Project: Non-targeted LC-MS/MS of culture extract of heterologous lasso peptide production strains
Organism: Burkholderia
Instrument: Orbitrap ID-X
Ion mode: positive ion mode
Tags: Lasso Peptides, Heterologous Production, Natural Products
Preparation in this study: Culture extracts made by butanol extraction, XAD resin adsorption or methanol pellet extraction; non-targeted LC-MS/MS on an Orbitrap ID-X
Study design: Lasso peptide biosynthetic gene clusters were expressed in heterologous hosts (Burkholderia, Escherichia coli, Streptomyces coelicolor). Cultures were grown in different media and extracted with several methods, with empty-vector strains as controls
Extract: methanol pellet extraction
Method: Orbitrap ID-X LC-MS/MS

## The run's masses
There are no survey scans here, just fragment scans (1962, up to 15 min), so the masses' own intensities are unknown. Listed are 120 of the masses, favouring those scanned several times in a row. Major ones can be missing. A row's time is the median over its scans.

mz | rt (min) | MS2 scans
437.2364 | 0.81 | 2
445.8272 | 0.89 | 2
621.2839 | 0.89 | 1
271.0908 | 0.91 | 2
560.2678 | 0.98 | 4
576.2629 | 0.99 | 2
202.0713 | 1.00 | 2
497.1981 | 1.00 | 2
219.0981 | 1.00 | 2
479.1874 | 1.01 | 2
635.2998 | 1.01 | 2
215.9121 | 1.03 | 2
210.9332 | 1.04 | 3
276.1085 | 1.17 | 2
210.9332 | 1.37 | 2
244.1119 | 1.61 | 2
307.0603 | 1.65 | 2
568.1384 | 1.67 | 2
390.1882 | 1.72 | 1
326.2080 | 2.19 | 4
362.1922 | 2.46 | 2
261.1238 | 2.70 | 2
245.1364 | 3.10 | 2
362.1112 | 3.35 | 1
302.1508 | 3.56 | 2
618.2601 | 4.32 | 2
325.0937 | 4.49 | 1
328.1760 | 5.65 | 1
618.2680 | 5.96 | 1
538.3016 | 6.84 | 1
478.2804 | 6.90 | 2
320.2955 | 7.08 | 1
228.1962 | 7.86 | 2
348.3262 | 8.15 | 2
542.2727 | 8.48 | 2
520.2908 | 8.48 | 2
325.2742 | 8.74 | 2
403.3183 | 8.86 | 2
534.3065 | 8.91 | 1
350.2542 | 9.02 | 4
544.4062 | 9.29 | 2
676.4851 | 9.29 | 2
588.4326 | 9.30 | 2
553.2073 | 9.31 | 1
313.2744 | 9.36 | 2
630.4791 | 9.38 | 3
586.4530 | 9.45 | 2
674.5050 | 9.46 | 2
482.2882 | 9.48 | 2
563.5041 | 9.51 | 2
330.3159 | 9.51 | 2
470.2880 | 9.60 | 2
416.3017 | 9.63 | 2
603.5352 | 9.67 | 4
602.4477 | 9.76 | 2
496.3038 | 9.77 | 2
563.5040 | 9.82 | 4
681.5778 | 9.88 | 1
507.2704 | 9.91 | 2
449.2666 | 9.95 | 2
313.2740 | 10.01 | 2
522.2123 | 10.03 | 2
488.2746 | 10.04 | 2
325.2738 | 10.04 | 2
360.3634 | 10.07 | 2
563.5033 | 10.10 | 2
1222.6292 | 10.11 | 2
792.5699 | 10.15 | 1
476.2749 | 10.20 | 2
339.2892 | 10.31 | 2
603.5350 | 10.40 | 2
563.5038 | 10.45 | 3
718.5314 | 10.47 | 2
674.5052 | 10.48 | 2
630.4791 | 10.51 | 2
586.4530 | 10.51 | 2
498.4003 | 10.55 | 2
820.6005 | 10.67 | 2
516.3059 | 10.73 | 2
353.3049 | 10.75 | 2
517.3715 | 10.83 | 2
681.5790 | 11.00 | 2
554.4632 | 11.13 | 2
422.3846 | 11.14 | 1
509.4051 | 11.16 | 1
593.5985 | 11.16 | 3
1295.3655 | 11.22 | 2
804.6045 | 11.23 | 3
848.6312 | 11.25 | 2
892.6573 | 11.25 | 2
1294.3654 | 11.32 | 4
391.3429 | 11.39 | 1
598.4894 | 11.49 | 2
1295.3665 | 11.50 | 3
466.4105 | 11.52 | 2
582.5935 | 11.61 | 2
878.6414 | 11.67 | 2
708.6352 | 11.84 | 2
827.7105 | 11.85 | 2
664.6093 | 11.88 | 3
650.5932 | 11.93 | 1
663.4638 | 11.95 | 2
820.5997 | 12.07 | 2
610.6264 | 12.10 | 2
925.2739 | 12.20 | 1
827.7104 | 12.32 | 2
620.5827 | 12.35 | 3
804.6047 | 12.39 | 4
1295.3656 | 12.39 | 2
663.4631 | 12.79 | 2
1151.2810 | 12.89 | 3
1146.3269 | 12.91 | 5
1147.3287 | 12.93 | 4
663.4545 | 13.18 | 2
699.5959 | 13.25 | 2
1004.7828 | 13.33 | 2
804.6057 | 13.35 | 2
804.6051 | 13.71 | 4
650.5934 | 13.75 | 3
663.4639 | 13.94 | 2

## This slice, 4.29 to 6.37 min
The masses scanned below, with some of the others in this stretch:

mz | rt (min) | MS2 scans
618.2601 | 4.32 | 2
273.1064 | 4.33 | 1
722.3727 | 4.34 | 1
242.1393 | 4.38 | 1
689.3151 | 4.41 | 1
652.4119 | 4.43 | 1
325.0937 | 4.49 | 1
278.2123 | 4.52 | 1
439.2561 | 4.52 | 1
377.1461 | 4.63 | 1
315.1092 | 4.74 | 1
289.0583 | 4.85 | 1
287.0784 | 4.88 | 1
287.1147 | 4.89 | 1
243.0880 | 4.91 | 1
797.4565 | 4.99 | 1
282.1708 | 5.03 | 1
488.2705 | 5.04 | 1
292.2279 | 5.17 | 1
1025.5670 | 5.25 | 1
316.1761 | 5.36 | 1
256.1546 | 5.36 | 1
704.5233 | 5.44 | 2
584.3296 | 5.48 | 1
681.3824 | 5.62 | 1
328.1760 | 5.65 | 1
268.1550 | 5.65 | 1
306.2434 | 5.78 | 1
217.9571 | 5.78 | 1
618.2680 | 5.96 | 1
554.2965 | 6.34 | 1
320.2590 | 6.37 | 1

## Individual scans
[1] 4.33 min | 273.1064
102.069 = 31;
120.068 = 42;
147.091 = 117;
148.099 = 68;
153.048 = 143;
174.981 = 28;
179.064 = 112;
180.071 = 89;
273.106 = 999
Ranked ion formulas (unconfirmed): C15H17N2OS+, score 0.88. Top candidate: [M+H]+ of C15H16N2OS. Under C15H17N2OS+: fragments: 179.064 C9H11N2S+, 153.048 C7H9N2S+, 147.091 C9H11N2+. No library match.

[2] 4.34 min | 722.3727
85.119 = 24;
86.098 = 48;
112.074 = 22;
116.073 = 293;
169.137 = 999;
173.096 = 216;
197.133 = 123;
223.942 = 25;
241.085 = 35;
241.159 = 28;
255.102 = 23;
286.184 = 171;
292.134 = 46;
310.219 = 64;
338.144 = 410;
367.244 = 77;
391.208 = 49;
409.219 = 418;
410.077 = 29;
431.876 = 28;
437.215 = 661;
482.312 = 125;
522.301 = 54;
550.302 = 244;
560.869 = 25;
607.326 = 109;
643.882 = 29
Likely formula C33H51N7O11 ([M+H]+, ion C33H52N7O11+). This scan alone may not settle the call.
Assigned peaks: 607.326: C32H43N6O6+ | 437.215: C19H29N6O6+ | 338.144: C13H24NO9+ | 310.219: C10H28N7O4+ | 292.134: C19H18NO2+ | 286.184: C7H24N7O5+ | 197.133: C15H17+ | 173.096: C12H13O+

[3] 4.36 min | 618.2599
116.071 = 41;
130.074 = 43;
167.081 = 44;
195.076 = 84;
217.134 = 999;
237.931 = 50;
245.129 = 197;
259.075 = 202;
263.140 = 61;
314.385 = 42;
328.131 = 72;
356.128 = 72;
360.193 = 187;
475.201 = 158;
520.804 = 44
Likely formula C29H39N5O8S ([M+H]+, ion C29H40N5O8S+).
Assigned peaks: 475.201: C23H31N4O5S+ | 356.128: C15H22N3O5S+ | 328.131: C14H22N3O4S+ | 217.134: C13H17N2O+ | 195.076: C9H11N2O3+ | 167.081: C8H11N2O2+ | 116.071: C5H10NO2+
Chance of each structure for C29H39N5O8S [M+H]+: CS(=O)CCC(NC(=O)C1CCC(=O)N1)C(=O)N1CCCC1C(=O)NC(Cc1ccccc1)C(=O)N1CCCC1C(=O)O (in silico) (0.14) | not listed (0.86)

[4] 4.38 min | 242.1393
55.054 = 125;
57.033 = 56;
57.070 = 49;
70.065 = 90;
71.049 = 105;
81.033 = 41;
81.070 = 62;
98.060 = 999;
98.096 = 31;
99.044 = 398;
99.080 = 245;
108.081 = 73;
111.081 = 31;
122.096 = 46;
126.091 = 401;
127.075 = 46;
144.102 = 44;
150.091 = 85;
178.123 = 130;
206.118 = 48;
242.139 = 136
Ion formula C12H20NO4+; adduct and structure open.
Assigned peaks: 242.139: C12H20NO4+ (precursor) | 206.118: C12H16NO2+ | 178.123: C11H16NO+ | 150.091: C9H12NO+ | 144.102: C7H14NO2+ | 127.075: C7H11O2+ | 126.091: C7H12NO+ | 122.096: C8H12N+ | 108.081: C7H10N+ | 99.080: C6H11O+ | 99.044: C5H7O2+ | 98.060: C5H8NO+ | 81.070: C6H9+ | 81.033: C5H5O+ | 71.049: C4H7O+ | 70.065: C4H8N+ | 57.070: C4H9+ | 57.033: C3H5O+ | 55.054: C4H7+

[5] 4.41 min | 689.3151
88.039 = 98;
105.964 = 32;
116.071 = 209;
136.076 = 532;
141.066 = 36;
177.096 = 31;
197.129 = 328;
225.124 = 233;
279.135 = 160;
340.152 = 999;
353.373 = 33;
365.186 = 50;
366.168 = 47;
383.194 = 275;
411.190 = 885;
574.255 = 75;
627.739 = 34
Likely formula C32H44N6O11 ([M+H]+, ion C32H45N6O11+). Class: Polypeptides.
Assigned peaks: 365.186: C22H25N2O3+ | 279.135: C15H15N6+ | 225.124: C11H17N2O3+ | 197.129: C10H17N2O2+ | 136.076: C8H10NO+ | 116.071: C5H10NO2+ | 88.039: C3H6NO2+

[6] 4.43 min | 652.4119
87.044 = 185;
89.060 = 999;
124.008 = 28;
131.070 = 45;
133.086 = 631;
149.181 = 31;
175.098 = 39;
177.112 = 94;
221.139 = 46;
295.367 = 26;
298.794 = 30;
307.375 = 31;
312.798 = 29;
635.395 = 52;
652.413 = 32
Level 3: C28H58O15 | [M+NH4]+ | HO-PEG14-OH or isomer | OCCOCCOCCOCCOCCOCCOCCOCCOCCOCCOCCOCCOCCOCCO.
Assigned peaks: 652.413: C28H62NO15+ (precursor) | 221.139: C10H21O5+ | 177.112: C8H17O4+ | 131.070: C6H11O3+ | 89.060: C4H9O2+ | 87.044: C4H7O2+

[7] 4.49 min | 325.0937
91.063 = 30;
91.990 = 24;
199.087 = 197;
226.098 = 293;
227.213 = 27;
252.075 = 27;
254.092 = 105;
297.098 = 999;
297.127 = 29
Best ion formula, uncertain: C16H13N4O4+.
Assigned peaks: 297.098: C15H13N4O3+ | 254.092: C14H12N3O2+ | 226.098: C13H12N3O+ | 199.087: C12H11N2O+
Chance of each structure for C16H12N4O4 [M+H]+: COc1ccc2c(c1)NC(=O)Cc1cc3c(=O)[nH]c(=O)[nH]c3nc1-2 (0.04) | Cn1c(=O)[nH]c(=O)c2nc(C=Cc3ccc(C=O)cc3)c(=O)[nH]c21 (in silico) (0.03) | O=C1NC(=O)C(c2cc3c(o2)C=NC(c2cncc(O)c2)=CC3)N1 (0.03) | not listed (0.90)

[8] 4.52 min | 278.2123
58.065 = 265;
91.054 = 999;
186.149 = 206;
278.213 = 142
Likely formula C17H28NO2 ([M]+, ion C17H28NO2+). Class: Benzene and substituted derivatives.
Assigned peaks: 278.213: C17H28NO2+ (precursor) | 186.149: C10H20NO2+ | 91.054: C7H7+ | 58.065: C3H8N+
Chance of each structure for C17H28NO2 [M]+: C[N+](C)(CCCCCCCC(=O)O)Cc1ccccc1 (in silico) (0.24) | not listed (0.76)

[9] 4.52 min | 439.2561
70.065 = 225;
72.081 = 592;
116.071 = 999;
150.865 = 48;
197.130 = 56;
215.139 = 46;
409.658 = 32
Likely formula C21H34N4O6 ([M+H]+, ion C21H35N4O6+).
Assigned peaks: 215.139: C10H19N2O3+ | 116.071: C5H10NO2+ | 72.081: C4H10N+ | 70.065: C4H8N+

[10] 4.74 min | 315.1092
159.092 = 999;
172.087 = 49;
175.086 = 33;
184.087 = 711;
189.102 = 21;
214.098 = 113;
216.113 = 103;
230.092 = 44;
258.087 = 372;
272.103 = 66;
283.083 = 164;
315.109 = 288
Likely formula C15H14N4O4 ([M+H]+, ion C15H15N4O4+). Class: Pteridines and derivatives.
Assigned peaks: 315.109: C15H15N4O4+ (precursor) | 283.083: C14H11N4O3+ | 272.103: C14H14N3O3+ | 258.087: C13H12N3O3+ | 230.092: C12H12N3O2+ | 216.113: C12H14N3O+ | 214.098: C12H12N3O+ | 184.087: C11H10N3+ | 172.087: C10H10N3+ | 159.092: C10H11N2+

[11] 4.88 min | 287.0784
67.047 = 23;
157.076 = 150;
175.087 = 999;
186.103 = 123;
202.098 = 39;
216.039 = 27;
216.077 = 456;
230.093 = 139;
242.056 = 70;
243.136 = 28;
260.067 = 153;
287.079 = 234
Neutral losses: HCN to 260.067. Small ions: 157.076 C10H9N2+. Ranked ion formulas (unconfirmed): C13H11N4O4+, score 0.30. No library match.

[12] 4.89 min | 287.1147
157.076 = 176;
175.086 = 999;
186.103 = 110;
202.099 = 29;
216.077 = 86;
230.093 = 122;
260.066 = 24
Likely formula C14H14N4O3 ([M+H]+, ion C14H15N4O3+). Class: Pteridines and derivatives. This scan alone may not settle the call.
Assigned peaks: 230.093: C12H12N3O2+ | 216.077: C11H10N3O2+ | 186.103: C11H12N3+ | 175.086: C10H11N2O+ | 157.076: C10H9N2+
Chance of each structure for C14H14N4O3 [M+H]+: 10-(methoxymethyl)-7,8-dimethylbenzo[g]pteridine-2,4-dione, COCn1c2nc(=O)[nH]c(=O)c-2nc2cc(C)c(C)cc21 (0.26) | 10-(2-hydroxyethyl)-7,8-dimethylbenzo[g]pteridine-2,4-dione, Cc1cc2nc3c(=O)[nH]c(=O)nc-3n(CCO)c2cc1C (0.07) | COCn1c(=O)nc(O)c2nc3cc(C)c(C)cc3nc21 (in silico) (0.04) | not listed (0.63)

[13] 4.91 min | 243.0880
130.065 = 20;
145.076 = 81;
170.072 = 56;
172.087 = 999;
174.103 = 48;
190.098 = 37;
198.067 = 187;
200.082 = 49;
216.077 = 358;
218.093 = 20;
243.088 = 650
Neutral formula C12H10N4O2 ([M+H]+); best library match lumichrome, SMILES Cc1cc2nc3nc(O)nc(O)c3nc2cc1C.
Assigned peaks: 243.088: C12H11N4O2+ (precursor) | 216.077: C11H10N3O2+ | 200.082: C11H10N3O+ | 198.067: C11H8N3O+ | 172.087: C10H10N3+ | 170.072: C10H8N3+ | 145.076: C9H9N2+ | 130.065: C9H8N+

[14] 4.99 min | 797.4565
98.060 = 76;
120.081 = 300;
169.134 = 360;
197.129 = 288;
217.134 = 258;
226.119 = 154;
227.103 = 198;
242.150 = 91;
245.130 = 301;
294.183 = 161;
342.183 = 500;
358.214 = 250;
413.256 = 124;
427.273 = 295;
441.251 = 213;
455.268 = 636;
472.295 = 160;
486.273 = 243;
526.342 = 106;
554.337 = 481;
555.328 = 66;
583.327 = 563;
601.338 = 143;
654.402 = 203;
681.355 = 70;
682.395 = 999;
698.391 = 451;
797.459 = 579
Likely formula C40H60N8O9 ([M+H]+, ion C40H61N8O9+).
Assigned peaks: 797.459: C40H61N8O9+ (precursor) | 583.327: C34H47O8+ | 554.337: C35H44N3O3+ | 526.342: C34H44N3O2+ | 472.295: C30H38N3O2+ | 242.150: C11H20N3O3+ | 226.119: C10H16N3O3+ | 217.134: C13H17N2O+ | 197.129: C10H17N2O2+ | 169.134: C9H17N2O+ | 120.081: C8H10N+ | 98.060: C5H8NO+
Chance of each structure for C40H60N8O9 [M+H]+: CC(C)CC(NC(=O)C(Cc1ccccc1)NC(=O)C1CCCN1C(=O)C1CCCN1C(=O)C(N)C(C)C)C(=O)NC(CCC(N)=O)C(=O)N1CCCC1C(=O)O (0.12) | not listed (0.88)

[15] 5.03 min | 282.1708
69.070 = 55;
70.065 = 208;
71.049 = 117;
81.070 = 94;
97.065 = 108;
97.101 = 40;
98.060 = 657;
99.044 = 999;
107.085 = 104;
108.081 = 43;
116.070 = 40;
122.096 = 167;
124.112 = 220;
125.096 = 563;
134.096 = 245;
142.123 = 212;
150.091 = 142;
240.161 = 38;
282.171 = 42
Ion formula C15H24NO4+; adduct and structure open.
Assigned peaks: 282.171: C15H24NO4+ (precursor) | 150.091: C9H12NO+ | 142.123: C8H16NO+ | 134.096: C9H12N+ | 125.096: C8H13O+ | 124.112: C8H14N+ | 122.096: C8H12N+ | 108.081: C7H10N+ | 107.085: C8H11+ | 99.044: C5H7O2+ | 98.060: C5H8NO+ | 97.065: C6H9O+ | 81.070: C6H9+ | 71.049: C4H7O+ | 70.065: C4H8N+ | 69.070: C5H9+

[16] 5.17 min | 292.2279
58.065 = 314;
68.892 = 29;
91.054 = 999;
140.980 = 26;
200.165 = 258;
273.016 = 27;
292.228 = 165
Likely formula C18H30NO2 ([M]+, ion C18H30NO2+). Class: Benzene and substituted derivatives.
Assigned peaks: 292.228: C18H30NO2+ (precursor) | 200.165: C11H22NO2+ | 91.054: C7H7+ | 58.065: C3H8N+
Chance of each structure for C18H30NO2 [M]+: C[N+](C)(CCCCCCCCC(=O)O)Cc1ccccc1 (in silico) (0.13) | not listed (0.87)

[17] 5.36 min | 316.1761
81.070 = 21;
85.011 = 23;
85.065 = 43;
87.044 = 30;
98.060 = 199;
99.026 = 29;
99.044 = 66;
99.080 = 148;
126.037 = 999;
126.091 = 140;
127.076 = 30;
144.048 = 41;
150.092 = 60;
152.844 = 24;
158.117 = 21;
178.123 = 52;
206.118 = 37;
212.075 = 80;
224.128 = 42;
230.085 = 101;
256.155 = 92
Likely formula C15H25NO6 ([M+H]+, ion C15H26NO6+). Much of the strong signal is not assigned to this ion.

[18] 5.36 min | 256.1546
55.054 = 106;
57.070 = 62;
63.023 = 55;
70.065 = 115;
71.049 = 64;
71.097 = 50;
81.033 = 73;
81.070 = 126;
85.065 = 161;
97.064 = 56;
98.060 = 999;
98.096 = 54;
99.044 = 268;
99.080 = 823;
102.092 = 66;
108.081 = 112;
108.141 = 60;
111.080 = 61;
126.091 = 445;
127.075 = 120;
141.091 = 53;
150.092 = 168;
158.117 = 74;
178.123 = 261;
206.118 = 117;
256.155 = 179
Ion formula C13H22NO4+; adduct and structure open.
Assigned peaks: 256.155: C13H22NO4+ (precursor) | 206.118: C12H16NO2+ | 178.123: C11H16NO+ | 158.117: C8H16NO2+ | 150.092: C9H12NO+ | 141.091: C8H13O2+ | 127.075: C7H11O2+ | 126.091: C7H12NO+ | 111.080: C7H11O+ | 108.081: C7H10N+ | 102.092: C5H12NO+ | 99.080: C6H11O+ | 99.044: C5H7O2+ | 98.096: C6H12N+ | 98.060: C5H8NO+ | 85.065: C5H9O+ | 81.070: C6H9+ | 81.033: C5H5O+ | 71.049: C4H7O+ | 70.065: C4H8N+ | 63.023: C5H3+ | 57.070: C4H9+ | 55.054: C4H7+

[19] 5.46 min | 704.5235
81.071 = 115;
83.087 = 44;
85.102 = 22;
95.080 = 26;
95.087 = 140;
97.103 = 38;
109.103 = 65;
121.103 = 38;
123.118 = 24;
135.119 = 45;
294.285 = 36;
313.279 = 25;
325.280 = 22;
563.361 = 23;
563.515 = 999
Ion formula C38H75NO8P+; adduct and structure open. Class: Glycerophospholipids.
Assigned peaks: 563.515: C33H72O4P+

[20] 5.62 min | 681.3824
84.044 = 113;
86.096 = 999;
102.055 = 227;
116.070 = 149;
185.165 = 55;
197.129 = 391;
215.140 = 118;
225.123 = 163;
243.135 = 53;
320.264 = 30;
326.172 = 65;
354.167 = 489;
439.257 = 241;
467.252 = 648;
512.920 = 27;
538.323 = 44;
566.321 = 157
Likely formula C32H52N6O10 ([M+H]+, ion C32H53N6O10+).
Assigned peaks: 538.323: C26H44N5O7+ | 354.167: C16H24N3O6+ | 225.123: C11H17N2O3+ | 215.140: C10H19N2O3+ | 197.129: C10H17N2O2+ | 185.165: C10H21N2O+ | 116.070: C5H10NO2+ | 102.055: C4H8NO2+ | 86.096: C5H12N+ | 84.044: C4H6NO+

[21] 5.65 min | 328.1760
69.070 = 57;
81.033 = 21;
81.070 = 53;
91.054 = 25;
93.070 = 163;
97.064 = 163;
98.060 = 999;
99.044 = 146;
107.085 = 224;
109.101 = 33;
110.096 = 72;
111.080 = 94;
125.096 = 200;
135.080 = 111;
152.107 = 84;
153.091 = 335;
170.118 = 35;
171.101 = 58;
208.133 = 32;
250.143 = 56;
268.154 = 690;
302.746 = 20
Ion formula C16H26NO6+; adduct and structure open.
Assigned peaks: 268.154: C14H22NO4+ | 250.143: C14H20NO3+ | 171.101: C9H15O3+ | 153.091: C9H13O2+ | 152.107: C9H14NO+ | 135.080: C9H11O+ | 125.096: C8H13O+ | 111.080: C7H11O+ | 110.096: C7H12N+ | 107.085: C8H11+ | 99.044: C5H7O2+ | 98.060: C5H8NO+ | 97.064: C6H9O+ | 93.070: C7H9+ | 81.070: C6H9+ | 69.070: C5H9+

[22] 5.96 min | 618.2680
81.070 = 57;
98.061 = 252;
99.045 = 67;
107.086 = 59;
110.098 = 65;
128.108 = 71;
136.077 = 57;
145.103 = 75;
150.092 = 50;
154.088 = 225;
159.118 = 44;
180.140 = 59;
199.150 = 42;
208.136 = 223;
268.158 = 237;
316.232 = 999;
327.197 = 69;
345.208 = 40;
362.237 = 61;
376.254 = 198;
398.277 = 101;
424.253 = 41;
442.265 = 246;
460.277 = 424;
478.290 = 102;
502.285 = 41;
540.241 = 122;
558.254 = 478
Small ions: 99.045 C5H7O2+, 81.070 C6H9+. No formula scored well. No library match.

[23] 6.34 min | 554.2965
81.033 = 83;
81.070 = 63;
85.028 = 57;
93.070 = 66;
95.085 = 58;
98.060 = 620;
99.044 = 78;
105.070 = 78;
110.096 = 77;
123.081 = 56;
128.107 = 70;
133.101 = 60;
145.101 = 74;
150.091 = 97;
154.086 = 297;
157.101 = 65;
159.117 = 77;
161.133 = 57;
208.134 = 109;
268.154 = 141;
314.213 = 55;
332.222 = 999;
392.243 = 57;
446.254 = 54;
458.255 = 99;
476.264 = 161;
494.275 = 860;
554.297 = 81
Likely formula C28H43NO10 ([M+H]+, ion C28H44NO10+).
Assigned peaks: 554.297: C28H44NO10+ (precursor) | 494.275: C26H40NO8+ | 476.264: C26H38NO7+ | 458.255: C26H36NO6+ | 446.254: C25H36NO6+ | 392.243: C22H34NO5+ | 332.222: C20H30NO3+ | 268.154: C14H22NO4+ | 208.134: C12H18NO2+ | 161.133: C12H17+ | 159.117: C12H15+ | 157.101: C12H13+ | 154.086: C8H12NO2+ | 150.091: C9H12NO+ | 145.101: C11H13+ | 128.107: C7H14NO+ | 123.081: C8H11O+ | 110.096: C7H12N+ | 105.070: C8H9+ | 99.044: C5H7O2+ | 98.060: C5H8NO+ | 95.085: C7H11+ | 93.070: C7H9+ | 85.028: C4H5O2+ | 81.070: C6H9+ | 81.033: C5H5O+

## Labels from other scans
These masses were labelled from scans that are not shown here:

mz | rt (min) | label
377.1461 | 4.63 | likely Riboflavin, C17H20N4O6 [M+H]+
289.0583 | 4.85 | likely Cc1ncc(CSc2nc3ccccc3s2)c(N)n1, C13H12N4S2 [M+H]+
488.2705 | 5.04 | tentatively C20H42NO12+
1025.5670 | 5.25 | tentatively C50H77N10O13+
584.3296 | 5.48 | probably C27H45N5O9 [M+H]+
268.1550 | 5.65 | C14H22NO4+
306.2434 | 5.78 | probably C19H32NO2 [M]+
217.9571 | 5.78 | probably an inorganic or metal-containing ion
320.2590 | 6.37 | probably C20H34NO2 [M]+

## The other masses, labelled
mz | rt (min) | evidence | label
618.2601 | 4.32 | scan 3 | probably C29H39N5O8S [M+H]+
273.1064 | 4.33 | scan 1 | no label
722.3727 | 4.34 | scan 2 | probably C33H51N7O11 [M+H]+
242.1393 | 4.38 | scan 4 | C12H20NO4+
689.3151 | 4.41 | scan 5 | probably C32H44N6O11 [M+H]+
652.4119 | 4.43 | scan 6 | tentatively HO-PEG14-OH or an isomer, C28H58O15 [M+NH4]+, usually a lab contaminant
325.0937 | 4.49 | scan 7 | tentatively C16H13N4O4+
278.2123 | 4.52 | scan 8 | probably C17H28NO2 [M]+
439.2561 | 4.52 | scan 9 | probably C21H34N4O6 [M+H]+
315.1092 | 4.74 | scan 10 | probably C15H14N4O4 [M+H]+
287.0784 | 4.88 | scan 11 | no label
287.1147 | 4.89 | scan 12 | probably C14H14N4O3 [M+H]+
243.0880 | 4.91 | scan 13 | putatively lumichrome, C12H10N4O2 [M+H]+
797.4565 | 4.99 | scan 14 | probably C40H60N8O9 [M+H]+
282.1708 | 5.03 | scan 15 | C15H24NO4+
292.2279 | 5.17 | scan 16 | probably C18H30NO2 [M]+
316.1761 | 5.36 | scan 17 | probably C15H25NO6 [M+H]+ (the spectrum may be mixed)
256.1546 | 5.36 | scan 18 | C13H22NO4+
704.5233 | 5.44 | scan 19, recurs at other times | C38H75NO8P+ (perhaps background, or a peak's tail)
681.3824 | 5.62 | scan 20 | probably C32H52N6O10 [M+H]+
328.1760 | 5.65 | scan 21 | C16H26NO6+
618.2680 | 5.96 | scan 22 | no label
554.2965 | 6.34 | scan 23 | probably C28H43NO10 [M+H]+